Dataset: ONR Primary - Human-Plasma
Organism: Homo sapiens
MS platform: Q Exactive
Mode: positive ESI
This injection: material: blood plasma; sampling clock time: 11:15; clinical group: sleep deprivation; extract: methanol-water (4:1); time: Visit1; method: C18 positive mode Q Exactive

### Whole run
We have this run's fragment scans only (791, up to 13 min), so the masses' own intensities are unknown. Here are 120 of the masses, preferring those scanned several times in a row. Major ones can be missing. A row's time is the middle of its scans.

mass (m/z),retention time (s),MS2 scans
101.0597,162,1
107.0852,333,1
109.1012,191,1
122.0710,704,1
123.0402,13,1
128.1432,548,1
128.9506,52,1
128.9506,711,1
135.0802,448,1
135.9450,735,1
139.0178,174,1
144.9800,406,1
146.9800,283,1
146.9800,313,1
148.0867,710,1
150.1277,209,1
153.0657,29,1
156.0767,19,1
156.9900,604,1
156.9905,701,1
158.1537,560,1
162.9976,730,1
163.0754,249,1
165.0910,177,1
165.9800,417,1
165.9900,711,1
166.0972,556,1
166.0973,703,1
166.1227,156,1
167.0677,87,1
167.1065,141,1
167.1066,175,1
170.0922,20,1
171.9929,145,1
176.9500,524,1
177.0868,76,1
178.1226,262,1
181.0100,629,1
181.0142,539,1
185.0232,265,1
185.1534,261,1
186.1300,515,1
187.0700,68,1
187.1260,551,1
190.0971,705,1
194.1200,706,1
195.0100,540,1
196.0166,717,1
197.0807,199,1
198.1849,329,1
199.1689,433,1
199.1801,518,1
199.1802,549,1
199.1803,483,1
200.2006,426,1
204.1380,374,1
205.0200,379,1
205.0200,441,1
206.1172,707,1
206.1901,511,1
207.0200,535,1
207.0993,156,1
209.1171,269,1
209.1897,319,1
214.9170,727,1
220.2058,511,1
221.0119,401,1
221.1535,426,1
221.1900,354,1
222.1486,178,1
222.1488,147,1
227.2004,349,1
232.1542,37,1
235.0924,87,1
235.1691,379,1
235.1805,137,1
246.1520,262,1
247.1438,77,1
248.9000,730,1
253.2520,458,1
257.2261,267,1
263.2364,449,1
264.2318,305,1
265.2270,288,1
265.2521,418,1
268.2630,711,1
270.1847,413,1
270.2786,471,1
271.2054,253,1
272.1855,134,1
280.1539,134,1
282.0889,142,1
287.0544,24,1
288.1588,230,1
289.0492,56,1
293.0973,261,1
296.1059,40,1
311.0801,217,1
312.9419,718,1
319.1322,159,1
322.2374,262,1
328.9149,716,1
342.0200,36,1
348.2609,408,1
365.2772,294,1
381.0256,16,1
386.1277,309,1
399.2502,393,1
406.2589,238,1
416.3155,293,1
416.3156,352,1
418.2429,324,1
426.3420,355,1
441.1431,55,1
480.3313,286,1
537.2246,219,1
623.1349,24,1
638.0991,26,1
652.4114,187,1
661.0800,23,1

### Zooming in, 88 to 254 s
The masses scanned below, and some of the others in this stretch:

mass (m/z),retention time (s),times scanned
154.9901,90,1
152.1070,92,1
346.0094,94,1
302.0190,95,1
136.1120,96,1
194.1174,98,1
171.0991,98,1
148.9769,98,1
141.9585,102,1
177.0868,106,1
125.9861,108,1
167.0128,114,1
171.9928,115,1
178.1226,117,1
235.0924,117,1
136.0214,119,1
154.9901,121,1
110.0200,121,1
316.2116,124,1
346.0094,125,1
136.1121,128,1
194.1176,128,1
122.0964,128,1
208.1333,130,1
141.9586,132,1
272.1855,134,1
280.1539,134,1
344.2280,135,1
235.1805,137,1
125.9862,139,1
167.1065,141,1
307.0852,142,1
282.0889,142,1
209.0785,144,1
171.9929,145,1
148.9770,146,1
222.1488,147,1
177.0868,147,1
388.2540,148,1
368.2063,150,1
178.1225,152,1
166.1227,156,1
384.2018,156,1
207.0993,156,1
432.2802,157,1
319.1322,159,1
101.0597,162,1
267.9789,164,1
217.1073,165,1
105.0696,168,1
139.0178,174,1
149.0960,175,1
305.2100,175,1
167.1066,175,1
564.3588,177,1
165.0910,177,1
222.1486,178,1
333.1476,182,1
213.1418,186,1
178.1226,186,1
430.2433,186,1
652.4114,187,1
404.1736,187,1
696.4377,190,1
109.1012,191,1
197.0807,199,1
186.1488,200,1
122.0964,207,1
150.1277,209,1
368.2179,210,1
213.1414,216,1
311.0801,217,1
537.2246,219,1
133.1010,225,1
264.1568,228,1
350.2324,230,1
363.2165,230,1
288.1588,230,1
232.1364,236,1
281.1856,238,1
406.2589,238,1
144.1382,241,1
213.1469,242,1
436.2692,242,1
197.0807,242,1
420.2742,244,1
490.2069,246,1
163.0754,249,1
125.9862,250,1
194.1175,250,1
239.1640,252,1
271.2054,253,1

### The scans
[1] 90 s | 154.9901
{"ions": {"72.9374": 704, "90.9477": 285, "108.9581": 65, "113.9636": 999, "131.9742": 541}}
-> Likely inorganic or metal-containing ion.

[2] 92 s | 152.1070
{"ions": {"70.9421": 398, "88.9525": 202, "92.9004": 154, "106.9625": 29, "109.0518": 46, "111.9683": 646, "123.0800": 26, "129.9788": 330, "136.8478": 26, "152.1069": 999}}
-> Likely inorganic or metal-containing ion.

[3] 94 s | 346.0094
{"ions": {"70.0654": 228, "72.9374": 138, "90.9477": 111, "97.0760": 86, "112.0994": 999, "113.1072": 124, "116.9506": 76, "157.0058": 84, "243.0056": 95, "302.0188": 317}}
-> Probably not a sample metabolite as such: iron adduct ion, FeC10H14N2O8+.

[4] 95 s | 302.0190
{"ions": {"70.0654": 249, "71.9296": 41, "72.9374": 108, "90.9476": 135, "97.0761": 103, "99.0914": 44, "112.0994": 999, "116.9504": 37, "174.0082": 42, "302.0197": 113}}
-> Small ions: 97.0761 C5H9N2+, 70.0654 C4H8N+. Commonly read as 70.0654 (proline immonium), though other structures fit. No formula scored well. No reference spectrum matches.

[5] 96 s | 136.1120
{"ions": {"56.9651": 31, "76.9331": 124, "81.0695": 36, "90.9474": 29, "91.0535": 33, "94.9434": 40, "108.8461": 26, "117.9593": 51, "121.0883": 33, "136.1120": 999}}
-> Ion formula C9H14N+; adduct and structure open.

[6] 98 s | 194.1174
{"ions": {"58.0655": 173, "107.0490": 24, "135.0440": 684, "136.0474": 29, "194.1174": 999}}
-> Tentatively (4-carboxyphenyl)methyl-trimethylazanium, C[N+](C)(C)Cc1ccc(C(=O)O)cc1 or a related isomer (C11H16NO2, [M]+).
Peak assignments:
- 58.0655 C3H8N+
- 135.0440 C8H7O2+ loss of C3H9N
- 194.1174 precursor
Candidates for C11H16NO2 [M]+, with the chance of each:
- (4-carboxyphenyl)methyl-trimethylazanium, C[N+](C)(C)Cc1ccc(C(=O)O)cc1 (40%)
- (3-carboxyphenyl)methyl-trimethylazanium, C[N+](C)(C)Cc1cccc(C(=O)O)c1 (6%)
- none of these (54%)

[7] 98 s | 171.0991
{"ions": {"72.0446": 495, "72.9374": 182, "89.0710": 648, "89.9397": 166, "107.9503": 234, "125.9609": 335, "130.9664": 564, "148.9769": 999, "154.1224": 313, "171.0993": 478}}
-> No formula scored well. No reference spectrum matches.

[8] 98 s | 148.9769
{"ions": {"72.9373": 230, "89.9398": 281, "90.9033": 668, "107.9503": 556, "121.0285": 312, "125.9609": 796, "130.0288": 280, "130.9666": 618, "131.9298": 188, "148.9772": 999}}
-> Likely inorganic or metal-containing ion.

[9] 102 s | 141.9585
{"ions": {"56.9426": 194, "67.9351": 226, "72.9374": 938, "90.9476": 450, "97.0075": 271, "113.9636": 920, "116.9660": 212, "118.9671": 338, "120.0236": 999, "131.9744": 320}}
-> Likely inorganic or metal-containing ion.

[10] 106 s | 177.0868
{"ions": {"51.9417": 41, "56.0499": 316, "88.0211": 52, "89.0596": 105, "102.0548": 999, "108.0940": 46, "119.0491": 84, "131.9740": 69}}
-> [M+H]+ of C6H12N2O4; best candidate, uncertain: Ethylenediaminediacetic acid, O=C(O)CNCCNCC(=O)O.
Peak assignments:
- 56.0499 C3H6N+
- 89.0596 C4H9O2+ loss of C2H4N2O2
- 102.0548 C4H8NO2+ loss of C2H5NO2
Candidates for C6H12N2O4 [M+H]+, with the chance of each:
- Ethylenediaminediacetic acid, O=C(O)CNCCNCC(=O)O (70%)
- 2-[2-aminoethyl(carboxymethyl)amino]acetic acid, NCCN(CC(=O)O)CC(=O)O (11%)
- none of these (19%)

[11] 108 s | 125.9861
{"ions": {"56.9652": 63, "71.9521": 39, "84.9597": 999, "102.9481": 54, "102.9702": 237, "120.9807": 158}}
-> Probably not a sample metabolite as such: calcium adduct ion, CaC3H4NO2+.

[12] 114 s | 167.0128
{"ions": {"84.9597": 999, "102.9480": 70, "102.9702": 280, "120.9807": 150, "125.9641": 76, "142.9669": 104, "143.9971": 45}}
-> Likely inorganic or metal-containing ion.

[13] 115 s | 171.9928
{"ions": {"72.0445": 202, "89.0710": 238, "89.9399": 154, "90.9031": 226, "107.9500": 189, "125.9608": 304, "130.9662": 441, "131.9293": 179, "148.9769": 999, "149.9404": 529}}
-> Likely inorganic or metal-containing ion.

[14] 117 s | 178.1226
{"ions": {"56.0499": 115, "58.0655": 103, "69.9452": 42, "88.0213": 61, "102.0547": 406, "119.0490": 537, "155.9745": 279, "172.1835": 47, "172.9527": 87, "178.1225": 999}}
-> Ion formula C11H16NO+; adduct and structure open.

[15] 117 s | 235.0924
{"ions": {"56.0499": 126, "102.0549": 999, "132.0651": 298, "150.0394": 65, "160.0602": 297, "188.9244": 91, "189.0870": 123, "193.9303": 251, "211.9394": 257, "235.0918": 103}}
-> Likely Ethylenediaminetriacetic acid, O=C(O)CNCCN(CC(=O)O)CC(=O)O (C8H14N2O6, [M+H]+). Class: Carboxylic acids and derivatives.
Peak assignments:
- 56.0499 C3H6N+
- 102.0549 C4H8NO2+ (*CCNCC(=O)O)
- 132.0651 C5H10NO3+
- 150.0394 C4H8NO5+ loss of C4H7NO
- 160.0602 C6H10NO4+ (*CCN(CC(=O)O)CC(=O)O)
- 189.0870 C7H13N2O4+ loss of CH2O2
- 235.0918 precursor
Candidates for C8H14N2O6 [M+H]+, with the chance of each:
- Ethylenediaminetriacetic acid, O=C(O)CNCCN(CC(=O)O)CC(=O)O (73%)
- none of these (27%)

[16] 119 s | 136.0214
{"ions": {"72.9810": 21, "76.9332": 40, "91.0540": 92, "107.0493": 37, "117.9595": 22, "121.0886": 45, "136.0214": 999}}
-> Best ion formula, uncertain: C7H6NS+. A better scan would help confirm this.

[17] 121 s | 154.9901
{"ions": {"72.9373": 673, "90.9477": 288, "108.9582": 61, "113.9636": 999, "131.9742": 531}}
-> Likely inorganic or metal-containing ion.

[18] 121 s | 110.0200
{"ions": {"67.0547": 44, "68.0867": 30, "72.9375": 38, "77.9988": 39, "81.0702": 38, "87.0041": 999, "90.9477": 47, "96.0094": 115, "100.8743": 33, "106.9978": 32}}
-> Likely inorganic or metal-containing ion. A better scan would help confirm this.

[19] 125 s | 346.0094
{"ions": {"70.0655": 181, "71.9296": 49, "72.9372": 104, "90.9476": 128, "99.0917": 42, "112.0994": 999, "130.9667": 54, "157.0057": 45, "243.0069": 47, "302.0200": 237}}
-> Losses from the precursor: CO2 to 302.0200. Small ions: 70.0655 C4H8N+. Commonly read as 70.0655 (proline immonium), though other structures fit. No formula scored well. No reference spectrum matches.

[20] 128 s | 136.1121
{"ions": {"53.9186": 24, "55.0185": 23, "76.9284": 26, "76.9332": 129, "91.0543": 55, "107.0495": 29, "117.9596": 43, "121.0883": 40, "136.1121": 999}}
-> Best ion formula, uncertain: C9H14N+.

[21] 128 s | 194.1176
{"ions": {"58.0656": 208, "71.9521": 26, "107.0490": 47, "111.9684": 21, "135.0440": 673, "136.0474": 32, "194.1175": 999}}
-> Tentatively (4-carboxyphenyl)methyl-trimethylazanium, C[N+](C)(C)Cc1ccc(C(=O)O)cc1 or a related isomer (C11H16NO2, [M]+).
Peak assignments:
- 58.0656 C3H8N+
- 107.0490 C7H7O+ loss of C4H9NO
- 135.0440 C8H7O2+ loss of C3H9N
- 194.1175 precursor
Candidates for C11H16NO2 [M]+, with the chance of each:
- (4-carboxyphenyl)methyl-trimethylazanium, C[N+](C)(C)Cc1ccc(C(=O)O)cc1 (40%)
- (3-carboxyphenyl)methyl-trimethylazanium, C[N+](C)(C)Cc1cccc(C(=O)O)c1 (6%)
- none of these (54%)

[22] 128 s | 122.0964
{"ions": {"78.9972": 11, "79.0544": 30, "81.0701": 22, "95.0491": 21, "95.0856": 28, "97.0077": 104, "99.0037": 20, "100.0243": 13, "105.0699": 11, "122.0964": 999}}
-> Ion formula C8H12N+; adduct and structure open.

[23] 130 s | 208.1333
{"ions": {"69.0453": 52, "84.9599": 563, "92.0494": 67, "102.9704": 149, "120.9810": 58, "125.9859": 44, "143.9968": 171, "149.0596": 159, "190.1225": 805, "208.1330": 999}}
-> Ion formula C12H18NO2+; adduct and structure open. A better scan would help confirm this.
Peak assignments:
- 92.0494 C6H6N+
- 149.0596 C9H9O2+ loss of C3H9N
- 190.1225 C12H16NO+ loss of H2O
- 208.1330 precursor

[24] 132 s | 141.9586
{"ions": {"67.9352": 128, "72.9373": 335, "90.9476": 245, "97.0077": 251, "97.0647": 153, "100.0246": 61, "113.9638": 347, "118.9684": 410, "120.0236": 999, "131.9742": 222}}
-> Likely inorganic or metal-containing ion.

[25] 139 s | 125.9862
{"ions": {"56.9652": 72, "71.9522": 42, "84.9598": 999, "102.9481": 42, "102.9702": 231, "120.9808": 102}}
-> Probably not a sample metabolite as such: calcium adduct ion, CaC3H4NO2+.

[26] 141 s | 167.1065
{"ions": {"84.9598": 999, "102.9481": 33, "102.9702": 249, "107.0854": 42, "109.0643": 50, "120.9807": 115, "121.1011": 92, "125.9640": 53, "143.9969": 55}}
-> Best ion formula, uncertain: C10H15O2+. The call may need more than this one scan. Much of the strong signal is not assigned to this ion.

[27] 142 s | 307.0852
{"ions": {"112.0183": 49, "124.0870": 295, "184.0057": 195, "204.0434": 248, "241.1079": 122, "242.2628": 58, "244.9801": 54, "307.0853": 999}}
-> [M+H]+ of C13H14N4O3S; best candidate, uncertain: Cc1cc(C)nc(NS(=O)(=O)c2ccc(NC=O)cc2)n1.
Peak assignments:
- 124.0870 C6H10N3+
- 184.0057 C7H6NO3S+
- 204.0434 C6H10N3O3S+
- 241.1079 C13H13N4O+ loss of H2O2S
- 307.0853 precursor
Candidates for C13H14N4O3S [M+H]+, with the chance of each:
- Cc1cc(C)nc(NS(=O)(=O)c2ccc(NC=O)cc2)n1 (67%)
- none of these (33%)

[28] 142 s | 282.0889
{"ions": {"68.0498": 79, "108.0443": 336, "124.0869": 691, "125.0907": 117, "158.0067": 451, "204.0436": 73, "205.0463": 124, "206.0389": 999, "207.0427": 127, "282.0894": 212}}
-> Small ions: 124.0869 C6H10N3+, 108.0443 C6H6NO+, 68.0498 C4H6N+. No formula scored well. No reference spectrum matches.

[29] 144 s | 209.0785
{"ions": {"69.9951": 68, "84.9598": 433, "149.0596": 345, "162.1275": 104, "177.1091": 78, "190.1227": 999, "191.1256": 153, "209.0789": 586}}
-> Best ion formula, uncertain: C9H14NaO4+. This ion alone may not settle the call.

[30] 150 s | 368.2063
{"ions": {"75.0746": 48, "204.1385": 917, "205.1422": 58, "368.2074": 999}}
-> Best ion formula, uncertain: C19H30NO6+. Class: Prenol lipids.
Peak assignments:
- 204.1385 C13H18NO+
- 368.2074 precursor

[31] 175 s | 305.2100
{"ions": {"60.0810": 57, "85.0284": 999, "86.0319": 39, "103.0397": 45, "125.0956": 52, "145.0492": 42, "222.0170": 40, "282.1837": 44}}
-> Small ions: 85.0284 C4H5O2+, 60.0810 C3H10N+. Commonly read as 85.0284 (the acylcarnitine marker), though other structures fit. Candidate ion formulas, none certain: C19H29O3+, score 0.30. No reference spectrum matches.

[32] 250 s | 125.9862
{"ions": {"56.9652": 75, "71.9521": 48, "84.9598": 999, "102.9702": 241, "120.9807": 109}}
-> Probably not a sample metabolite as such: calcium adduct ion, CaC3H4NO2+.

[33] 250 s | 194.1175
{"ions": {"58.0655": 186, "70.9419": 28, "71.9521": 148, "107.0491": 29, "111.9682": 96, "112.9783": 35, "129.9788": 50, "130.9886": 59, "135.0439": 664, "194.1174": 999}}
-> C11H16NO2+; most likely C11H16NO2 as [M]+. No structure assigned.
Peak assignments:
- 58.0655 C3H8N+
- 107.0491 C7H7O+ loss of C4H9NO
- 135.0439 C8H7O2+ loss of C3H9N
- 194.1174 precursor
Candidates for C11H16NO2 [M]+, with the chance of each:
- (4-carboxyphenyl)methyl-trimethylazanium, C[N+](C)(C)Cc1ccc(C(=O)O)cc1 (48%)
- (3-carboxyphenyl)methyl-trimethylazanium, C[N+](C)(C)Cc1cccc(C(=O)O)c1 (3%)
- none of these (49%)

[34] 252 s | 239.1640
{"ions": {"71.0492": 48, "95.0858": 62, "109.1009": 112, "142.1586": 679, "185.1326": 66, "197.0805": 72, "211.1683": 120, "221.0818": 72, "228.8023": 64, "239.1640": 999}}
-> Ion formula C14H23O3+; adduct and structure open. A better scan would help confirm this.

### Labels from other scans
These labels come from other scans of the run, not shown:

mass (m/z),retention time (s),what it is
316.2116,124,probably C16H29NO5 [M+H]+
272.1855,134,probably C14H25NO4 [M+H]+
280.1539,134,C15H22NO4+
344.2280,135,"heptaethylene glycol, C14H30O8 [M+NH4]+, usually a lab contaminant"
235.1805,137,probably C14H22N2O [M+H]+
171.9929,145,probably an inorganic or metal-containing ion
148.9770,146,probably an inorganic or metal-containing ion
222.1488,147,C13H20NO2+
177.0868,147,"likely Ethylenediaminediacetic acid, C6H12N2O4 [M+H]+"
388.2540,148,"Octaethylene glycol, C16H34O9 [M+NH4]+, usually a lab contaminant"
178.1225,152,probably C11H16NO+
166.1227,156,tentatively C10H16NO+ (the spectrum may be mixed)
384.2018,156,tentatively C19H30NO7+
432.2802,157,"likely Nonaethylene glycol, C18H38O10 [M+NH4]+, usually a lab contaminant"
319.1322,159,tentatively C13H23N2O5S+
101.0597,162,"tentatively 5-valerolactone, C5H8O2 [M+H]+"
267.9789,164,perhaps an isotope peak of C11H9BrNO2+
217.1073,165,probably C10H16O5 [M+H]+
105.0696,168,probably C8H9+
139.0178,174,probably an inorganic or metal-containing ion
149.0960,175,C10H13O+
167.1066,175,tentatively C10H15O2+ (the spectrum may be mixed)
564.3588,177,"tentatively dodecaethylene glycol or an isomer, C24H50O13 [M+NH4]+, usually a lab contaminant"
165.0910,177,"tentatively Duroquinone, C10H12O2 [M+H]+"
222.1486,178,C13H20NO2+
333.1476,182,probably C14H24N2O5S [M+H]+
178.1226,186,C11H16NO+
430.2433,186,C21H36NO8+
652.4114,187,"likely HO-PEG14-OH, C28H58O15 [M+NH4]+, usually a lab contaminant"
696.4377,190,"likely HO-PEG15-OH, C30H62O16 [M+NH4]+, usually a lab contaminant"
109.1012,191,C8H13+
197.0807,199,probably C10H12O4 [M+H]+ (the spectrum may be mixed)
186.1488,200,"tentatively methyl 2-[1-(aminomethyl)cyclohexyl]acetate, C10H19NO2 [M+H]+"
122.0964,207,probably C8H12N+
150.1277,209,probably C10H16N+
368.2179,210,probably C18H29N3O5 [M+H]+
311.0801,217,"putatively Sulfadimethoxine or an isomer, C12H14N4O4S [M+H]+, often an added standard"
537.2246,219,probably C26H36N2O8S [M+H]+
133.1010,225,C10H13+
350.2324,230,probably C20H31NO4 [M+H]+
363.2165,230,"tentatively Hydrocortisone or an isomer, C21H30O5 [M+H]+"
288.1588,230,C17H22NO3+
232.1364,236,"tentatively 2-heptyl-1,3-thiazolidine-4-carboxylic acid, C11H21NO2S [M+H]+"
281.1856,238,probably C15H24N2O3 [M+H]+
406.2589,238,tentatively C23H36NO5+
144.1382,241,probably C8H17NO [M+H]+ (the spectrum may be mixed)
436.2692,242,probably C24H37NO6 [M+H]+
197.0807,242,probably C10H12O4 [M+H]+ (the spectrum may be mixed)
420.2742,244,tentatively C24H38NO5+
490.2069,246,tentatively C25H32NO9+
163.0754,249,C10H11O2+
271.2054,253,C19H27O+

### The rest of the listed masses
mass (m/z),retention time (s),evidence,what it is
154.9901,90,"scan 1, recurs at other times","probably an inorganic or metal-containing ion (perhaps background, or a peak's tail)"
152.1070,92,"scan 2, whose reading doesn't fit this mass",unknown
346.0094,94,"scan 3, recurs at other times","probably an iron adduct ion (perhaps background, or a peak's tail)"
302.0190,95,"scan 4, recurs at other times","unknown (perhaps background, or a peak's tail)"
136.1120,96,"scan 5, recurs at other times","probably C9H14N+ (perhaps background, or a peak's tail)"
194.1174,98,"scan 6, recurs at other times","tentatively (4-carboxyphenyl)methyl-trimethylazanium or an isomer, C11H16NO2 [M]+, usually a lab contaminant (perhaps background, or a peak's tail)"
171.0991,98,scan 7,unknown
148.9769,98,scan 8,probably an inorganic or metal-containing ion
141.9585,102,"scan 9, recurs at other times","probably an inorganic or metal-containing ion (perhaps background, or a peak's tail)"
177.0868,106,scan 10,"tentatively Ethylenediaminediacetic acid, C6H12N2O4 [M+H]+"
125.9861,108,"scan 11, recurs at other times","probably a calcium adduct ion (perhaps background, or a peak's tail)"
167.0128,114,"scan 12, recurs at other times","probably an inorganic or metal-containing ion (perhaps background, or a peak's tail)"
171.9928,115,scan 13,probably an inorganic or metal-containing ion
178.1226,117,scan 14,probably C11H16NO+
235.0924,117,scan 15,"likely Ethylenediaminetriacetic acid, C8H14N2O6 [M+H]+"
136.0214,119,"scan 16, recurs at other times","tentatively C7H6NS+ (perhaps background, or a peak's tail)"
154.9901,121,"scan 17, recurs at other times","probably an inorganic or metal-containing ion (perhaps background, or a peak's tail)"
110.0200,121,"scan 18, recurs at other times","probably an inorganic or metal-containing ion (perhaps background, or a peak's tail)"
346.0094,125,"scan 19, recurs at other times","unknown (perhaps background, or a peak's tail)"
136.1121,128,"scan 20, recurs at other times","tentatively C9H14N+ (perhaps background, or a peak's tail)"
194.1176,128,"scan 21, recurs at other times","tentatively (4-carboxyphenyl)methyl-trimethylazanium or an isomer, C11H16NO2 [M]+, usually a lab contaminant (perhaps background, or a peak's tail)"
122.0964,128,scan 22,probably C8H12N+
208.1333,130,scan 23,probably C12H18NO2+
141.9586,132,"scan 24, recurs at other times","probably an inorganic or metal-containing ion (perhaps background, or a peak's tail)"
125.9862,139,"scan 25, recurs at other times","probably a calcium adduct ion (perhaps background, or a peak's tail)"
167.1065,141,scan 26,tentatively C10H15O2+ (the spectrum may be mixed)
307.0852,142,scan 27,"tentatively Cc1cc(C)nc(NS(=O)(=O)c2ccc(NC=O)cc2)n1, C13H14N4O3S [M+H]+"
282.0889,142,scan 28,unknown
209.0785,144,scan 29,tentatively C9H14NaO4+
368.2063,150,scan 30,tentatively C19H30NO6+
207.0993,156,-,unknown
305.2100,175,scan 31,unknown
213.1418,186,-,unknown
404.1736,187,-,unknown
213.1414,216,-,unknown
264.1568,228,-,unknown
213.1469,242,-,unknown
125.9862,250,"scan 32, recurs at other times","probably a calcium adduct ion (perhaps background, or a peak's tail)"
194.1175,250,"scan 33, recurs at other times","probably C11H16NO2 [M]+ (perhaps background, or a peak's tail)"
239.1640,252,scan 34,probably C14H23O3+